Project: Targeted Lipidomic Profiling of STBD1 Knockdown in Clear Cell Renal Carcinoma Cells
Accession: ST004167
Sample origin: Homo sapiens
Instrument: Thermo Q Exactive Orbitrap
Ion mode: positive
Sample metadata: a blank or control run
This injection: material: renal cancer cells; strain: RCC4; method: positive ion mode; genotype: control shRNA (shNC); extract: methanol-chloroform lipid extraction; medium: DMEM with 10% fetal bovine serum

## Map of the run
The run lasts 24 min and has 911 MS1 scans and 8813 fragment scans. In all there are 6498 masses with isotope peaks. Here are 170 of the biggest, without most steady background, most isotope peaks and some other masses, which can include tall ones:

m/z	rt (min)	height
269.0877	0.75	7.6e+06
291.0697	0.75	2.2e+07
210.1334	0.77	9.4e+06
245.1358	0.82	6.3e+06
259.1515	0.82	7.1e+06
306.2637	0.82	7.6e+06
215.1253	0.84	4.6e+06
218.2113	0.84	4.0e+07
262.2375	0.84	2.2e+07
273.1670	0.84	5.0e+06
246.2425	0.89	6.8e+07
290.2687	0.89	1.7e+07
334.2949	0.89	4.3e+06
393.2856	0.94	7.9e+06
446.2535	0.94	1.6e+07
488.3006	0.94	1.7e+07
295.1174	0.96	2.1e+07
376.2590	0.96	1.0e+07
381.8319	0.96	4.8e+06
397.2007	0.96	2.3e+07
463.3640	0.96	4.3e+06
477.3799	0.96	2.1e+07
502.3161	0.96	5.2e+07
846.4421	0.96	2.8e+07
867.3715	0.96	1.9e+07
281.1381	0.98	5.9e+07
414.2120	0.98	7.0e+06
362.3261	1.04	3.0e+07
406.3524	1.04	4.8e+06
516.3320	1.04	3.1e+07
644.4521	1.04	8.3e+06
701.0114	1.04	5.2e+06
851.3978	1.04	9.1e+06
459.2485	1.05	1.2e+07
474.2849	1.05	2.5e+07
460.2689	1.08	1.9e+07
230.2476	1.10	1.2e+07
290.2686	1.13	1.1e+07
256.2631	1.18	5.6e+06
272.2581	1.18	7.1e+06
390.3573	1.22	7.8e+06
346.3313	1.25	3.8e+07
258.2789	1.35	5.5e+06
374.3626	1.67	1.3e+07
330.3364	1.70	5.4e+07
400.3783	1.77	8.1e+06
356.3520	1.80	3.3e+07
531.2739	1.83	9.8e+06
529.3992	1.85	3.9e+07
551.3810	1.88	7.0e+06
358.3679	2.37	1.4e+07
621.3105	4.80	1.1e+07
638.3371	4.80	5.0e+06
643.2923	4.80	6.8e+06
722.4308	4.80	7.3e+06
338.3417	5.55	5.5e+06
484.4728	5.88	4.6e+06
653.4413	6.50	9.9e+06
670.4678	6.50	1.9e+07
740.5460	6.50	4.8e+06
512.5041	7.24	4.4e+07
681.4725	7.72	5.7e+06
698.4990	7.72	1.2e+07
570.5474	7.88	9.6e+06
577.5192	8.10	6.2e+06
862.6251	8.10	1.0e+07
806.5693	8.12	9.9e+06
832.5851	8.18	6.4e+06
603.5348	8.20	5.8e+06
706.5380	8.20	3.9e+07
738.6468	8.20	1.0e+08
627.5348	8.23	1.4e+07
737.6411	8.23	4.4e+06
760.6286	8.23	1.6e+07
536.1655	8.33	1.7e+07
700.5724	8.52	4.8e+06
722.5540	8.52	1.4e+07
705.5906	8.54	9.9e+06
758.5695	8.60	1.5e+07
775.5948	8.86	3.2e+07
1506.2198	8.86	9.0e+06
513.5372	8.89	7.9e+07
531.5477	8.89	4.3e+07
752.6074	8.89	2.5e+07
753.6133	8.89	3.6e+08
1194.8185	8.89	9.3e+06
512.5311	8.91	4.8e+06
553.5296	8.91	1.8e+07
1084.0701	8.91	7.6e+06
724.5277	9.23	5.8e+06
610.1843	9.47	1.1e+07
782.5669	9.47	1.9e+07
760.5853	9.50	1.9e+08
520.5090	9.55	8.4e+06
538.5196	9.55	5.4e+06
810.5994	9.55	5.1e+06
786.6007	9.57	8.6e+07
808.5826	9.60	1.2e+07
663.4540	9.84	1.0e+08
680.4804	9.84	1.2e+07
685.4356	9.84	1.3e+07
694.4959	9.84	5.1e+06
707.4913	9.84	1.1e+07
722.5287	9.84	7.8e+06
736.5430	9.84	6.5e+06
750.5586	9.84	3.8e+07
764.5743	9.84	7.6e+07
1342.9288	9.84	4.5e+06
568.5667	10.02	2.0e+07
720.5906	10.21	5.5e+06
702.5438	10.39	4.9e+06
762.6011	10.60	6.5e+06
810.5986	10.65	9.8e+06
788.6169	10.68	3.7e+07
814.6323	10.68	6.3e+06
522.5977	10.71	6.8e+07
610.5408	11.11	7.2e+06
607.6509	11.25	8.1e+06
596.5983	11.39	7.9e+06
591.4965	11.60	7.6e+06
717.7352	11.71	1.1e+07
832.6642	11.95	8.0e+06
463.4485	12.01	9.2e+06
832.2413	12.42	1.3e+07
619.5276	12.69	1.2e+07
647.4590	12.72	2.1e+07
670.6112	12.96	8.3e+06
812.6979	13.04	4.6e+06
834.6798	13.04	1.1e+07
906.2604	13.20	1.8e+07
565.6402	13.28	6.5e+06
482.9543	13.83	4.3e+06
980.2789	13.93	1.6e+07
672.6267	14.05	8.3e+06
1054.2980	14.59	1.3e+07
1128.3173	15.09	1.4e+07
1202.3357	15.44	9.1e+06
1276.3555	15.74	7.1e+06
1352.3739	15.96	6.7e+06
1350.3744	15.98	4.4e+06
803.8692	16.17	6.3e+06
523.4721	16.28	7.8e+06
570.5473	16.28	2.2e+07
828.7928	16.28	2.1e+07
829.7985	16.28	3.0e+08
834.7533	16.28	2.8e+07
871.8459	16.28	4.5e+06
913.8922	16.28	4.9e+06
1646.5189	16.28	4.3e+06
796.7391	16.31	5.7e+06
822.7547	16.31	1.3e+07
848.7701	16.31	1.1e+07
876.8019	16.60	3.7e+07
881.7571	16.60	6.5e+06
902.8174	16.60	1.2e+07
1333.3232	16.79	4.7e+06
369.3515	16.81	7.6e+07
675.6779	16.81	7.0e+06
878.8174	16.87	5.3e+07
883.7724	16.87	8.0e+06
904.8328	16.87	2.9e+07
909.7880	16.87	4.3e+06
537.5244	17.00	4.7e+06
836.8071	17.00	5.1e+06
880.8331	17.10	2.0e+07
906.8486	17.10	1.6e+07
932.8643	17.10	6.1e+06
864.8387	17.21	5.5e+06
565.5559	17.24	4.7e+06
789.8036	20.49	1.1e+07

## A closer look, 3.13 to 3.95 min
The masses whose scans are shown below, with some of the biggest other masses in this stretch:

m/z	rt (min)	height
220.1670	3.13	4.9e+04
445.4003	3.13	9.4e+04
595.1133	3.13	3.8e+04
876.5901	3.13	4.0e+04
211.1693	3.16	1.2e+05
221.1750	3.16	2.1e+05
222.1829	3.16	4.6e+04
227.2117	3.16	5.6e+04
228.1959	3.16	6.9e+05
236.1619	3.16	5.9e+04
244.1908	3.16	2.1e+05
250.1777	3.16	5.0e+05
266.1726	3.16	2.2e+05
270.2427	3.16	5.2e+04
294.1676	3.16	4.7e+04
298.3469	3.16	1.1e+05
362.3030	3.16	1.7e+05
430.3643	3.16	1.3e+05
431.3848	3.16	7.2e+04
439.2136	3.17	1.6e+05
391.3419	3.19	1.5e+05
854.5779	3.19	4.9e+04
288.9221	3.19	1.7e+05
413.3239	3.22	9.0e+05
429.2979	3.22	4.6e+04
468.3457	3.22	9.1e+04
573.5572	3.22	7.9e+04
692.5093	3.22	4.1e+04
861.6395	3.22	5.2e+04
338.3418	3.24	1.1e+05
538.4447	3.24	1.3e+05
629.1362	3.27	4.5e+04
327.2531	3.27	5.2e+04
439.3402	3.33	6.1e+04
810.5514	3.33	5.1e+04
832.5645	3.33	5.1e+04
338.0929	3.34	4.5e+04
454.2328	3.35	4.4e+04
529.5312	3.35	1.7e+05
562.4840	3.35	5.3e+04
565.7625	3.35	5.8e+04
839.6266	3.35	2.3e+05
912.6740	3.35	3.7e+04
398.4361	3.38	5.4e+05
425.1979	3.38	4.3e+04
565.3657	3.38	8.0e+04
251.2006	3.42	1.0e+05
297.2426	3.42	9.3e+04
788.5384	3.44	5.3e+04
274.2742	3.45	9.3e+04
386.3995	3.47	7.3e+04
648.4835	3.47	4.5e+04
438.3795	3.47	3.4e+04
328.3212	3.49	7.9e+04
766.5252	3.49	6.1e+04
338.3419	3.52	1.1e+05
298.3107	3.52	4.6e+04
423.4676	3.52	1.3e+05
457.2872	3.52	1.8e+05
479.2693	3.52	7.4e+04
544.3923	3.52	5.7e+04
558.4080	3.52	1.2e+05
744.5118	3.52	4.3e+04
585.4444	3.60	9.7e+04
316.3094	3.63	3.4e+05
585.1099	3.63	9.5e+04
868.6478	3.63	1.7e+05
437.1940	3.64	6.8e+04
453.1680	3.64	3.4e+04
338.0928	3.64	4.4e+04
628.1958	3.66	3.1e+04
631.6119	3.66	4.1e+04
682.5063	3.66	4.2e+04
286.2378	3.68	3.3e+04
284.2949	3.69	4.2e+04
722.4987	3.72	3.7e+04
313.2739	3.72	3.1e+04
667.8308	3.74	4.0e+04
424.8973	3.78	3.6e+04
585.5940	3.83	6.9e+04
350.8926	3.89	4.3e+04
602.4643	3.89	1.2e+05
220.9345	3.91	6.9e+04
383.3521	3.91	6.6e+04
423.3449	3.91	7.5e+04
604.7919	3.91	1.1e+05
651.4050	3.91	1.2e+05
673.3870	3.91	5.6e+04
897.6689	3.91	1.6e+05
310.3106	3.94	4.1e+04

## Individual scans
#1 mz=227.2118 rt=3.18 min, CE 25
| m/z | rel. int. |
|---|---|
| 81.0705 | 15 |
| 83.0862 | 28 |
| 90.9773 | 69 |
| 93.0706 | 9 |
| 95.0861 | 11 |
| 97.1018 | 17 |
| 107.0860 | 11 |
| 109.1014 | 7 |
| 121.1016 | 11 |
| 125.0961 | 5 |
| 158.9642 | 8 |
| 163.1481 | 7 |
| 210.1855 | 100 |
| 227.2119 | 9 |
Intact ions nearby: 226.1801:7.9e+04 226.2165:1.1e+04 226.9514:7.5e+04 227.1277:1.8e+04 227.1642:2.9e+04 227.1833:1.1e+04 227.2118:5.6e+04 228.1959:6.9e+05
Best ion formula, uncertain: C13H27N2O+. The spectrum may be mixed.
Fragment ions:
81.0705 = C6H9+ (C7H18N2O lost)
83.0862 = C6H11+ (C7H16N2O lost)
93.0706 = C7H9+
95.0861 = C7H11+ (C6H16N2O lost)
97.1018 = C7H13+ (C6H14N2O lost)
107.0860 = C8H11+
109.1014 = C8H13+ (C5H14N2O lost)
121.1016 = C9H13+
125.0961 = C8H13O+ (C5H14N2 lost)
163.1481 = C12H19+
210.1855 = C13H24NO+ (NH3 lost)
227.2119 = precursor

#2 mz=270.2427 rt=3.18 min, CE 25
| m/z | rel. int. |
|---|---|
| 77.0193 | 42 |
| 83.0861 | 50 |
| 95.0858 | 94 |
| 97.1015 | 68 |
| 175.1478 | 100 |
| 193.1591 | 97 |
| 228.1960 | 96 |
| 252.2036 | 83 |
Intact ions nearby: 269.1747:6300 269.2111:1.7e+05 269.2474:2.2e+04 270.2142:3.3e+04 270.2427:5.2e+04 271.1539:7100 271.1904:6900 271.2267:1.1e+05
Ion formula C16H32NO2+; adduct and structure open.

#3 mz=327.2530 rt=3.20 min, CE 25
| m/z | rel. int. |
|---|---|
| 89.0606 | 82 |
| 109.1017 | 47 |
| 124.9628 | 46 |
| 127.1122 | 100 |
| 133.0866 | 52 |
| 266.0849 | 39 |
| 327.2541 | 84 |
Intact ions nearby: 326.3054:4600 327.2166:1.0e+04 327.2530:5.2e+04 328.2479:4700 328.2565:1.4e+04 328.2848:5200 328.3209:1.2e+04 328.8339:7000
Best ion formula, uncertain: C19H35O4+.
Fragment ions:
109.1017 = C8H13+
127.1122 = C8H15O+
327.2541 = precursor

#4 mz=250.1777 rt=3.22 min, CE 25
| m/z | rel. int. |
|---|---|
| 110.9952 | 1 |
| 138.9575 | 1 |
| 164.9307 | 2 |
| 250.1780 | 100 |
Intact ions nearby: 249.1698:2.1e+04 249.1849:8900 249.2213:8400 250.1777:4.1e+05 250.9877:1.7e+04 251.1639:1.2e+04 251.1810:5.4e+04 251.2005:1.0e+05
Ion formula C13H25NNaO2+; adduct and structure open. This ion alone may not settle the call.

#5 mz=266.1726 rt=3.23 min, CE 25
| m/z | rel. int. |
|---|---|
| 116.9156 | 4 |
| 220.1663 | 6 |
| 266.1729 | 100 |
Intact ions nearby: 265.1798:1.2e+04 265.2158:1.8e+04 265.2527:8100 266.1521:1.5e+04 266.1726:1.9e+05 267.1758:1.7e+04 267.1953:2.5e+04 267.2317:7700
Ion formula C13H25NNaO3+; adduct and structure open. This ion alone may not settle the call.

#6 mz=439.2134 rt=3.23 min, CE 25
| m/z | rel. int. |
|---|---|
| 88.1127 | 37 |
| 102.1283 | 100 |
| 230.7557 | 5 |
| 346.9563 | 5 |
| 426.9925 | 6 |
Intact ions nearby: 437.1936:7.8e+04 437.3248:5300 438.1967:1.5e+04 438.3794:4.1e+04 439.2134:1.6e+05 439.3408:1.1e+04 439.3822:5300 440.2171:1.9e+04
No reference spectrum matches. Formula candidates: C27H27N4O2+ 0.32. Low-mass fragments fit 102.1283 C6H16N+, 88.1127 C5H14N+.

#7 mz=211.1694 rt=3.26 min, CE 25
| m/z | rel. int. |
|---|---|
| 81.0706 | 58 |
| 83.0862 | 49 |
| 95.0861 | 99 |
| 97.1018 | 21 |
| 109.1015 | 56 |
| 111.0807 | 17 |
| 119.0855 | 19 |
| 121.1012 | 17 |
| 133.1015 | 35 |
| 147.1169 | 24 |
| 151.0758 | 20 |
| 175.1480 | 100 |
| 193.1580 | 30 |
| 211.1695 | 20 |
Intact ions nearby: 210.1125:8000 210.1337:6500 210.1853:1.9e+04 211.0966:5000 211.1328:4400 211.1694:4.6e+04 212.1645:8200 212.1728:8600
Ion formula C13H23O2+; adduct and structure open.
Fragment ions:
81.0706 = C6H9+ (C7H14O2 lost)
83.0862 = C6H11+ (C7H12O2 lost)
95.0861 = C7H11+ (C6H12O2 lost)
97.1018 = C7H13+ (C6H10O2 lost)
109.1015 = C8H13+ (C5H10O2 lost)
111.0807 = C7H11O+ (C6H12O lost)
121.1012 = C9H13+ (C4H10O2 lost)
133.1015 = C10H13+
147.1169 = C11H15+
211.1695 = precursor

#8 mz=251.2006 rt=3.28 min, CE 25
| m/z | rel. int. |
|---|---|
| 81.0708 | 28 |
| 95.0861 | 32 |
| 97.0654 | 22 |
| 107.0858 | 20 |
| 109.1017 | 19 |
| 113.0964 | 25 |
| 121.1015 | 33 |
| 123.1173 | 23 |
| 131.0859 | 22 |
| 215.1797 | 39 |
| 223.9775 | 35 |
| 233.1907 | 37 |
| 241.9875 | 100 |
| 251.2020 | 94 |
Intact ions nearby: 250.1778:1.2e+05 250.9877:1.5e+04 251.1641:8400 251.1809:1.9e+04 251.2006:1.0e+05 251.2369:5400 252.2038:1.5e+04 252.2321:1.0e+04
Ion formula C16H27O2+; adduct and structure open.
Fragment ions:
81.0708 = C6H9+ (C10H18O2 lost)
95.0861 = C7H11+ (C9H16O2 lost)
97.0654 = C6H9O+ (C10H18O lost)
107.0858 = C8H11+ (C8H16O2 lost)
109.1017 = C8H13+ (C8H14O2 lost)
113.0964 = C7H13O+ (C9H14O lost)
121.1015 = C9H13+ (C7H14O2 lost)
123.1173 = C9H15+ (C7H12O2 lost)
131.0859 = C10H11+
215.1797 = C16H23+ (2 H2O lost)
233.1907 = C16H25O+ (H2O lost)
251.2020 = precursor

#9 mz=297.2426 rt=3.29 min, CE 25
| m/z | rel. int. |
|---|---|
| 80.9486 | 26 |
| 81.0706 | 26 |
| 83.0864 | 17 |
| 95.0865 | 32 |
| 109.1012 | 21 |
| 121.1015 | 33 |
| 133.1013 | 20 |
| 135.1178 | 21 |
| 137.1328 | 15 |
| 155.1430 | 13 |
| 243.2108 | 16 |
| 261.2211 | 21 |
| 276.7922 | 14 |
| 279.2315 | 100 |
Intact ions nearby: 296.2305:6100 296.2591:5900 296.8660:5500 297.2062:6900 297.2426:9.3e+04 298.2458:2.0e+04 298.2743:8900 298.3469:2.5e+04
Ion formula C18H33O3+; adduct and structure open.
Fragment ions:
81.0706 = C6H9+
83.0864 = C6H11+
95.0865 = C7H11+
109.1012 = C8H13+ (C10H20O3 lost)
121.1015 = C9H13+ (C9H20O3 lost)
133.1013 = C10H13+
135.1178 = C10H15+ (C8H18O3 lost)
137.1328 = C10H17+ (C8H16O3 lost)
155.1430 = C10H19O+ (C8H14O2 lost)

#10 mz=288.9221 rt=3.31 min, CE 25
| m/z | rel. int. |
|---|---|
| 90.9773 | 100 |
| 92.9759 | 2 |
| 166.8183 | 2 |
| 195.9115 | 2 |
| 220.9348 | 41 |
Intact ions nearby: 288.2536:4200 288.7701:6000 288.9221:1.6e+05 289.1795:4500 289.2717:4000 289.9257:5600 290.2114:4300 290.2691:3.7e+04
Reads as inorganic or metal-containing ion.

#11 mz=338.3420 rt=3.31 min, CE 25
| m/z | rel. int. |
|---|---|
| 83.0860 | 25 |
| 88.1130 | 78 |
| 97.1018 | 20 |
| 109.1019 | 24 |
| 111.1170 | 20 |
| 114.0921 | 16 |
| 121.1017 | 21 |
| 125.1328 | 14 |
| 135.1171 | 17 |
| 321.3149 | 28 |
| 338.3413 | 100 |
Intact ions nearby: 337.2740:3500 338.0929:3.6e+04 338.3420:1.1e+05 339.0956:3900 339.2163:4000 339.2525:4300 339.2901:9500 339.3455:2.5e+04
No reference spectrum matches. No confident formula. Low-mass fragments fit 135.1171 C10H15+, 125.1328 C9H17+, 121.1017 C9H13+, 114.0921 C6H12NO+, 111.1170 C8H15+, 109.1019 C8H13+, 97.1018 C7H13+, 88.1130 C5H14N+, 83.0860 C6H11+.

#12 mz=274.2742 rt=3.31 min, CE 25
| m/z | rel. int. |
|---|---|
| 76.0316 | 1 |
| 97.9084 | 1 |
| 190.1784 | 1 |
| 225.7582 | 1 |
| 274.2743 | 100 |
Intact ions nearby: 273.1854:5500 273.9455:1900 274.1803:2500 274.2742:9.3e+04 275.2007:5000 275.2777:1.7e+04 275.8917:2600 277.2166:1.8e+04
Best ion formula, uncertain: C16H36NO2+.

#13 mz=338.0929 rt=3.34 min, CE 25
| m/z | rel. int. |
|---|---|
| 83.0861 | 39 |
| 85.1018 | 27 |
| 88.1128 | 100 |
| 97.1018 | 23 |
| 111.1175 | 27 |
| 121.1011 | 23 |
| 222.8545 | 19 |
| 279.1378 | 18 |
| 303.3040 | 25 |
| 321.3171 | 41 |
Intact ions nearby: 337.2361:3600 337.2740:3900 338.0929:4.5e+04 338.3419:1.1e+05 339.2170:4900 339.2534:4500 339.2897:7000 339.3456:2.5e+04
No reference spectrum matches. No confident formula. Low-mass fragments fit 111.1175 C8H15+, 97.1018 C7H13+, 88.1128 C5H14N+, 85.1018 C6H13+, 83.0861 C6H11+. The spectrum may be mixed.

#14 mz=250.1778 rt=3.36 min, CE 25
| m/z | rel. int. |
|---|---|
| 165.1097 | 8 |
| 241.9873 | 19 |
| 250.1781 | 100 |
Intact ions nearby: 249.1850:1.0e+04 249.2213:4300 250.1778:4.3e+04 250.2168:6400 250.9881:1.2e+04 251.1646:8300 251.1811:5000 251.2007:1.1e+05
Ion formula C13H25NNaO2+; adduct and structure open. This ion alone may not settle the call.

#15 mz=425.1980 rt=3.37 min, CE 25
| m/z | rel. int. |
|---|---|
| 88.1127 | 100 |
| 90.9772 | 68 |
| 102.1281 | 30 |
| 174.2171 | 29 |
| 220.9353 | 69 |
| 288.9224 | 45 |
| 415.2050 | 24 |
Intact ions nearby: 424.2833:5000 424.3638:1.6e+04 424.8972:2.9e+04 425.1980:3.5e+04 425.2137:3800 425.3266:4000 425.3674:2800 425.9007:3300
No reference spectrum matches. No confident formula. Low-mass fragments fit 102.1281 C6H16N+, 88.1127 C5H14N+. The spectrum may be mixed.

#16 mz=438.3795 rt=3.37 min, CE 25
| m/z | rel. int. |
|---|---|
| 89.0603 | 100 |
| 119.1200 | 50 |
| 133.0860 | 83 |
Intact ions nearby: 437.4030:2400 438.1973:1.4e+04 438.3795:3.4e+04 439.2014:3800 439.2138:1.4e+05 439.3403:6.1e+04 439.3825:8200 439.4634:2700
Likely formula C23H48O6 ([M+NH4]+, ion C23H52NO6+). Class: Organooxygen compounds. This scan alone may not settle the call.
Ranked candidates for C23H48O6 [M+NH4]+:
2-[2-[2-[2-(2-tridecoxyethoxy)ethoxy]ethoxy]ethoxy]ethanol, CCCCCCCCCCCCCOCCOCCOCCOCCOCCO: 0.17
CCCCCCCCCCCC(C)OCCOCCOCCOCCOCCO (in silico): 0.04
none of these: 0.79

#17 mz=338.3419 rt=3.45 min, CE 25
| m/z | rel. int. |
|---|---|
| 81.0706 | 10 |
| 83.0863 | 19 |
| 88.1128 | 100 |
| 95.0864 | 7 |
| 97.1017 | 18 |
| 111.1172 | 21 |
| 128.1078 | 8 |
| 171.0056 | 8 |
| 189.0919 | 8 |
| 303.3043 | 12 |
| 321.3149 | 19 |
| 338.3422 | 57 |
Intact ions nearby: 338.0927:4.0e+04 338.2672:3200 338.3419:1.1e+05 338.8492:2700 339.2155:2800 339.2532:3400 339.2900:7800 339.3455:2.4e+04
Likely the lipid FA 22:1 amide (C22H43NO, [M+H]+).
Fragment ions:
81.0706 = C6H9+
83.0863 = C6H11+
88.1128 = C5H14N+
95.0864 = C7H11+
97.1017 = C7H13+
111.1172 = C8H15+
128.1078 = C7H14NO+
338.3422 = precursor

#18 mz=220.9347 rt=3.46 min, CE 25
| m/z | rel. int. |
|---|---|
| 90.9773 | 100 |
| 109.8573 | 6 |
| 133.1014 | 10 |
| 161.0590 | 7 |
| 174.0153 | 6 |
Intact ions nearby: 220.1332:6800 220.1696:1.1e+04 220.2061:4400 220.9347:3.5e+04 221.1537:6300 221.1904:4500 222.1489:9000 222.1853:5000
Reads as inorganic or metal-containing ion.

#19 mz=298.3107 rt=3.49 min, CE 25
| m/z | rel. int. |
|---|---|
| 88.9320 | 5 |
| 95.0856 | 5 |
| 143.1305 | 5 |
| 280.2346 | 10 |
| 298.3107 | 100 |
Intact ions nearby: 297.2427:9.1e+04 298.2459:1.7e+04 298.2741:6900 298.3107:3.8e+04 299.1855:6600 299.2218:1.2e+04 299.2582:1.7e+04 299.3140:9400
Best ion formula, uncertain: C19H40NO+.

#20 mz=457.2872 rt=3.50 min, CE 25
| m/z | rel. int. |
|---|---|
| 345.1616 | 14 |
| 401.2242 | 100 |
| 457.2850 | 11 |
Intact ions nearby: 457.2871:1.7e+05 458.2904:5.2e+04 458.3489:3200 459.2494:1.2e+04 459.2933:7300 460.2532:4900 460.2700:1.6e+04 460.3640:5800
Best ion formula, uncertain: C28H42O3P+. This scan alone may not settle the call.

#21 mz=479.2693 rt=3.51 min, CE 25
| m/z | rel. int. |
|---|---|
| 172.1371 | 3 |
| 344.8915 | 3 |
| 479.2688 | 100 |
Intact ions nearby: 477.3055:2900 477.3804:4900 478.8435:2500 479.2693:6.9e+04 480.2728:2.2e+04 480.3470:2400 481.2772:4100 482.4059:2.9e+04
Best ion formula, uncertain: C28H41NaO3P+. This ion alone may not settle the call.

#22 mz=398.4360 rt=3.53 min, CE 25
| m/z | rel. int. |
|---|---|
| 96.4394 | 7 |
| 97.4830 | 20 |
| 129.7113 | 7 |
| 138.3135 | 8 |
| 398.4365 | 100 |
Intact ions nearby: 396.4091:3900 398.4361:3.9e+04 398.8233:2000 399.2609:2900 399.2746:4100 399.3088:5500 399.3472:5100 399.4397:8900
Ion formula C26H56NO+; adduct and structure open. This scan alone may not settle the call.

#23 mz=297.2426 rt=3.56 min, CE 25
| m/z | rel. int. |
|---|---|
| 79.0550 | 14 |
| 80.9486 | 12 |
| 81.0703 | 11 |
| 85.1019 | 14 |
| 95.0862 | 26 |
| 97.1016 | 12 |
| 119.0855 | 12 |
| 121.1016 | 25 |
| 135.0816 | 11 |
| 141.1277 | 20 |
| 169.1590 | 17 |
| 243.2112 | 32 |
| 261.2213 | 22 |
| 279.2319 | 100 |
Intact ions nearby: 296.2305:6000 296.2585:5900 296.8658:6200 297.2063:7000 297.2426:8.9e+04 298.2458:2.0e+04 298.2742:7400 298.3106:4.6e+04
Ion formula C18H33O3+; adduct and structure open.
Fragment ions:
79.0550 = C6H7+
81.0703 = C6H9+
85.1019 = C6H13+
95.0862 = C7H11+
97.1016 = C7H13+
119.0855 = C9H11+
121.1016 = C9H13+ (C9H20O3 lost)
135.0816 = C9H11O+
141.1277 = C9H17O+ (C9H16O2 lost)
169.1590 = C11H21O+ (C7H12O2 lost)
243.2112 = C18H27+ (3 H2O lost)

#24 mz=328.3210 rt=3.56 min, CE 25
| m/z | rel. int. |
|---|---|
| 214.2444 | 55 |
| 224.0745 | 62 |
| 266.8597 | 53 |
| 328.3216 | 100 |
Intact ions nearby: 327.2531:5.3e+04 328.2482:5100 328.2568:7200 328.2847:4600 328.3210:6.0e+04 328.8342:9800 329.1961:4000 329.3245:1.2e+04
Ion formula C20H42NO2+; adduct and structure open. Much of the strong signal is not assigned to this ion.

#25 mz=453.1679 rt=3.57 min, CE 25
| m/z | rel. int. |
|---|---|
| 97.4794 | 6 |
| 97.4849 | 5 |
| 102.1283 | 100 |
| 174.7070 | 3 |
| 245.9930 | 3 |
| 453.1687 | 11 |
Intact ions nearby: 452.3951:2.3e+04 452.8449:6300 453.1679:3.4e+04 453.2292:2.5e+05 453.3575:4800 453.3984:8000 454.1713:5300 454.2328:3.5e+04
Best ion formula, uncertain: C24H30KO6+. This ion alone may not settle the call. Much of the strong signal is not assigned to this ion. The spectrum may be mixed.

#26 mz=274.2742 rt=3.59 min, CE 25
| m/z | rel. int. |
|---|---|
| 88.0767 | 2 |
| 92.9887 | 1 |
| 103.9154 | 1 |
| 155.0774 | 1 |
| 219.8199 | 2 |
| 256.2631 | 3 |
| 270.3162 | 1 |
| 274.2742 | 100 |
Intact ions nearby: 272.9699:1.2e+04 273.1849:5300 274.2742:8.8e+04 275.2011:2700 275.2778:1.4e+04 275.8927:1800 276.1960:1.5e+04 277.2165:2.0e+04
Ion formula C16H36NO2+; adduct and structure open.

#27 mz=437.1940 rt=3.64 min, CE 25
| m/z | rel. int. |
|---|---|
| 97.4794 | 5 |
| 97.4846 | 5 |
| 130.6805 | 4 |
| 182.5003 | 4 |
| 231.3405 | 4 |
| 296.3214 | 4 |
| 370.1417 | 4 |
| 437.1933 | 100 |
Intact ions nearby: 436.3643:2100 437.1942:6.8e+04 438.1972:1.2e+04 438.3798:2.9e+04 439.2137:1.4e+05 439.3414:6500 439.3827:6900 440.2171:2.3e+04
Best ion formula, uncertain: C24H30NaO6+. This ion alone may not settle the call.

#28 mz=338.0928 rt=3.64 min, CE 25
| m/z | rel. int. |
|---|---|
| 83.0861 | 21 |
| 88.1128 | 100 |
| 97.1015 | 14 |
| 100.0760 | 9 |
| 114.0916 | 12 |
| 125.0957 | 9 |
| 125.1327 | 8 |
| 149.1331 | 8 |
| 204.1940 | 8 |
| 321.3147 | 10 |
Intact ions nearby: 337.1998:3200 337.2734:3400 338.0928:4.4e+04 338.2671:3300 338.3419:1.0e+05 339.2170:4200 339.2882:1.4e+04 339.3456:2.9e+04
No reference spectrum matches. No confident formula. Low-mass fragments fit 125.1327 C9H17+, 114.0916 C6H12NO+, 100.0760 C5H10NO+, 97.1015 C7H13+, 88.1128 C5H14N+, 83.0861 C6H11+. The spectrum may be mixed.

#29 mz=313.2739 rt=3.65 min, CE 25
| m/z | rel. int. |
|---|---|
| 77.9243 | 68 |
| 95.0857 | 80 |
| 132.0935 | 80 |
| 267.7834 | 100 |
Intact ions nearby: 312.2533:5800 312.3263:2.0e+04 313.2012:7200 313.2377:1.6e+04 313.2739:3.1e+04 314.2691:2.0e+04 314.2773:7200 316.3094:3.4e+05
Best ion formula, uncertain: C19H37O3+. The spectrum may be mixed.

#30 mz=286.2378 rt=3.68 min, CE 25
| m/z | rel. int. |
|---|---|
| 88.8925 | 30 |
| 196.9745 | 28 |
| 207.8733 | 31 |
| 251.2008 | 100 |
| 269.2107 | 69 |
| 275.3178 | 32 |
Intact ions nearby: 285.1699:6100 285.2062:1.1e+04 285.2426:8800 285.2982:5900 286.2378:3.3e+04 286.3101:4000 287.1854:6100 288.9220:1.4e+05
Ion formula C16H32NO3+; adduct and structure open.

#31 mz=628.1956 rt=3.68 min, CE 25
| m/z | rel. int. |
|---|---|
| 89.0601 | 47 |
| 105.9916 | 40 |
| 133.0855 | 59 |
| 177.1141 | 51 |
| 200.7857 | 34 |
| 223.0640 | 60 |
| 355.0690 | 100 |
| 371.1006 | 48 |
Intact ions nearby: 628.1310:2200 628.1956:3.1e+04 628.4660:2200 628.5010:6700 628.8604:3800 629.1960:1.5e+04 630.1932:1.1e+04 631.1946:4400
Reads as siloxane background ion.

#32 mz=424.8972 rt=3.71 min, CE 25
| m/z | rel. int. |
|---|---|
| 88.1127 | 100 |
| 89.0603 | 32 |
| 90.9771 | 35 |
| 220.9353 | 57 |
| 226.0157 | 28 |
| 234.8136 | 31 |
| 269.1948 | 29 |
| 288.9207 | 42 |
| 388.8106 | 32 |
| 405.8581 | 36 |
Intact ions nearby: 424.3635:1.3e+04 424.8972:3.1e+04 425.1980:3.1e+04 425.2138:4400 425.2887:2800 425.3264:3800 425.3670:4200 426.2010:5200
Reads as inorganic or metal-containing ion. This scan alone may not settle the call. The spectrum may be mixed.

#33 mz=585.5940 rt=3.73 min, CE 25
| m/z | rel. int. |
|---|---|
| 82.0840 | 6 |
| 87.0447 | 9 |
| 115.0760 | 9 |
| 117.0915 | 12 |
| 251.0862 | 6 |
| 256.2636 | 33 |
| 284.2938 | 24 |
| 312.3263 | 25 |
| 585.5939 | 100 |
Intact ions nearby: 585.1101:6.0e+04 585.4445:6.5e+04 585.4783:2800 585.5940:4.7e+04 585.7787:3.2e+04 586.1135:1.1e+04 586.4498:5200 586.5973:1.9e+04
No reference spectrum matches. No confident formula. Low-mass fragments fit 117.0915 C6H13O2+, 115.0760 C6H11O2+, 87.0447 C4H7O2+. The spectrum may be mixed.

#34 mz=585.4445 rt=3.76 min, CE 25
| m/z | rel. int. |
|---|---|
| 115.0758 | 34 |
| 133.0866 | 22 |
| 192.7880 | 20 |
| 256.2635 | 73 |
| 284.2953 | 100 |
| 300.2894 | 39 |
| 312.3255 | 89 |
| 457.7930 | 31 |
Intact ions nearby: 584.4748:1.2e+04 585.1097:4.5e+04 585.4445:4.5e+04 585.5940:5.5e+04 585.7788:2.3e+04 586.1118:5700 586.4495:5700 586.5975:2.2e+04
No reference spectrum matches. Formula candidates: C27H61N4O9+ 0.36. Low-mass fragments fit 133.0866 C6H13O3+, 115.0758 C6H11O2+. Commonly read as 133.0866 (polyethylene glycol unit), though other structures fit. The spectrum may be mixed.

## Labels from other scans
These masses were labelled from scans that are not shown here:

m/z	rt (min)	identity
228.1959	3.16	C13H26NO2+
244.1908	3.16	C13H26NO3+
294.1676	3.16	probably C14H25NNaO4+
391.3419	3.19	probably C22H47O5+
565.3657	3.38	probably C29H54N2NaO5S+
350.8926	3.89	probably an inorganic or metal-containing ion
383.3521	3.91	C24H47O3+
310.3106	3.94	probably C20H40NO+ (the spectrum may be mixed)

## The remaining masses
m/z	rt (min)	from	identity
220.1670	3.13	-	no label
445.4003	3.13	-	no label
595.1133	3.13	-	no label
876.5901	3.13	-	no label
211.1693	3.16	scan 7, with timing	probably [M+H-NH3]+ of the molecule that gives 228.1959 (C13H25NO2)
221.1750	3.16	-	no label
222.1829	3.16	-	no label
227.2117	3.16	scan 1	tentatively C13H27N2O+ (the spectrum may be mixed)
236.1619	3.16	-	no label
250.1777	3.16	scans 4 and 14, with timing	probably [M+Na]+ of the molecule that gives 228.1959 (C13H25NO2)
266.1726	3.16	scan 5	probably C13H25NNaO3+
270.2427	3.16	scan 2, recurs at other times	probably C16H32NO2+ (perhaps background, or a peak's tail)
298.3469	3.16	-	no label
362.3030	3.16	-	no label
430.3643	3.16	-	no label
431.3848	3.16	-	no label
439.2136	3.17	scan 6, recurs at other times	no label (perhaps background, or a peak's tail)
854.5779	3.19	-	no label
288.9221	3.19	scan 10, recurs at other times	probably an inorganic or metal-containing ion (perhaps background, or a peak's tail)
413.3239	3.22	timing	probably [M+Na]+ of the molecule that gives 391.3419 (C22H46O5)
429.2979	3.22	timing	probably [M+K]+ of the molecule that gives 391.3419 (C22H46O5)
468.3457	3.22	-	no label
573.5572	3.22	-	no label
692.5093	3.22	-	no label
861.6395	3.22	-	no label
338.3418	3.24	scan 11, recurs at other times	no label (perhaps background, or a peak's tail)
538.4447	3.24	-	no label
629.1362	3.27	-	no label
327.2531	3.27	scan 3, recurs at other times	tentatively C19H35O4+ (perhaps background, or a peak's tail)
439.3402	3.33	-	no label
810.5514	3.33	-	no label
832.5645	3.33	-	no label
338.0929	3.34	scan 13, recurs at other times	no label (perhaps background, or a peak's tail)
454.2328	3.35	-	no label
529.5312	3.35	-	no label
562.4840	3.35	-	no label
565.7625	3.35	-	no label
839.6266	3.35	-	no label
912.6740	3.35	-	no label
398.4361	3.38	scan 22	probably C26H56NO+
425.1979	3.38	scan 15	no label
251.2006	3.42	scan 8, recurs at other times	C16H27O2+ (perhaps background, or a peak's tail)
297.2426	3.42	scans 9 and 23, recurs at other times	C18H33O3+ (perhaps background, or a peak's tail)
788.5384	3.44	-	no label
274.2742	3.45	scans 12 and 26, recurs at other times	tentatively C16H36NO2+ (perhaps background, or a peak's tail)
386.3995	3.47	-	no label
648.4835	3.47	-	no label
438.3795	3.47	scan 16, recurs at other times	probably C23H48O6 [M+NH4]+ (perhaps background, or a peak's tail)
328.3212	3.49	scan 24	probably C20H42NO2+ (the spectrum may be mixed)
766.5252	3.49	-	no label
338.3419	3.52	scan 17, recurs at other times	likely FA 22:1 amide, C22H43NO [M+H]+, usually a lab contaminant (perhaps background, or a peak's tail)
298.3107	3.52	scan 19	tentatively C19H40NO+
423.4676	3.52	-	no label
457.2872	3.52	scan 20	tentatively C28H42O3P+
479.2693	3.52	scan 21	tentatively C28H41NaO3P+
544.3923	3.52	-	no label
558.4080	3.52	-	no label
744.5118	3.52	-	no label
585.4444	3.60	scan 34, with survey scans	probably an isotope peak of 585.1099
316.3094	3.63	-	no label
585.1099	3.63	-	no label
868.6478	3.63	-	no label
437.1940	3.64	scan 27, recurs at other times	tentatively C24H30NaO6+ (perhaps background, or a peak's tail)
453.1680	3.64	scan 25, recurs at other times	tentatively C24H30KO6+ (the spectrum may be mixed) (perhaps background, or a peak's tail)
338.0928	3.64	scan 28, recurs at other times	no label (perhaps background, or a peak's tail)
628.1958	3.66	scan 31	probably a siloxane background ion
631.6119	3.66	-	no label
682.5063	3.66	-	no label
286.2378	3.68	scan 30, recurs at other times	probably C16H32NO3+ (perhaps background, or a peak's tail)
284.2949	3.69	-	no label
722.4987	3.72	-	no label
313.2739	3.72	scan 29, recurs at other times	tentatively C19H37O3+ (the spectrum may be mixed) (perhaps background, or a peak's tail)
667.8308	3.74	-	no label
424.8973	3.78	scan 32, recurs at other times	probably an inorganic or metal-containing ion (perhaps background, or a peak's tail)
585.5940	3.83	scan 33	no label
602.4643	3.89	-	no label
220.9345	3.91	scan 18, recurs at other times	probably an inorganic or metal-containing ion (perhaps background, or a peak's tail)
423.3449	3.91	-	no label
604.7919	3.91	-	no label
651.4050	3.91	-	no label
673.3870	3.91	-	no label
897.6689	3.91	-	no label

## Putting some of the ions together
- At 3.16 min, 3 masses probably come from one molecule, C13H25NO2: 228.1959 [M+H]+, 250.1777 [M+Na]+ and 211.1693 [M+H-NH3]+.
- At 3.19 min, 3 masses probably come from one molecule, C22H46O5: 391.3419 [M+H]+, 413.3239 [M+Na]+ and 429.2979 [M+K]+.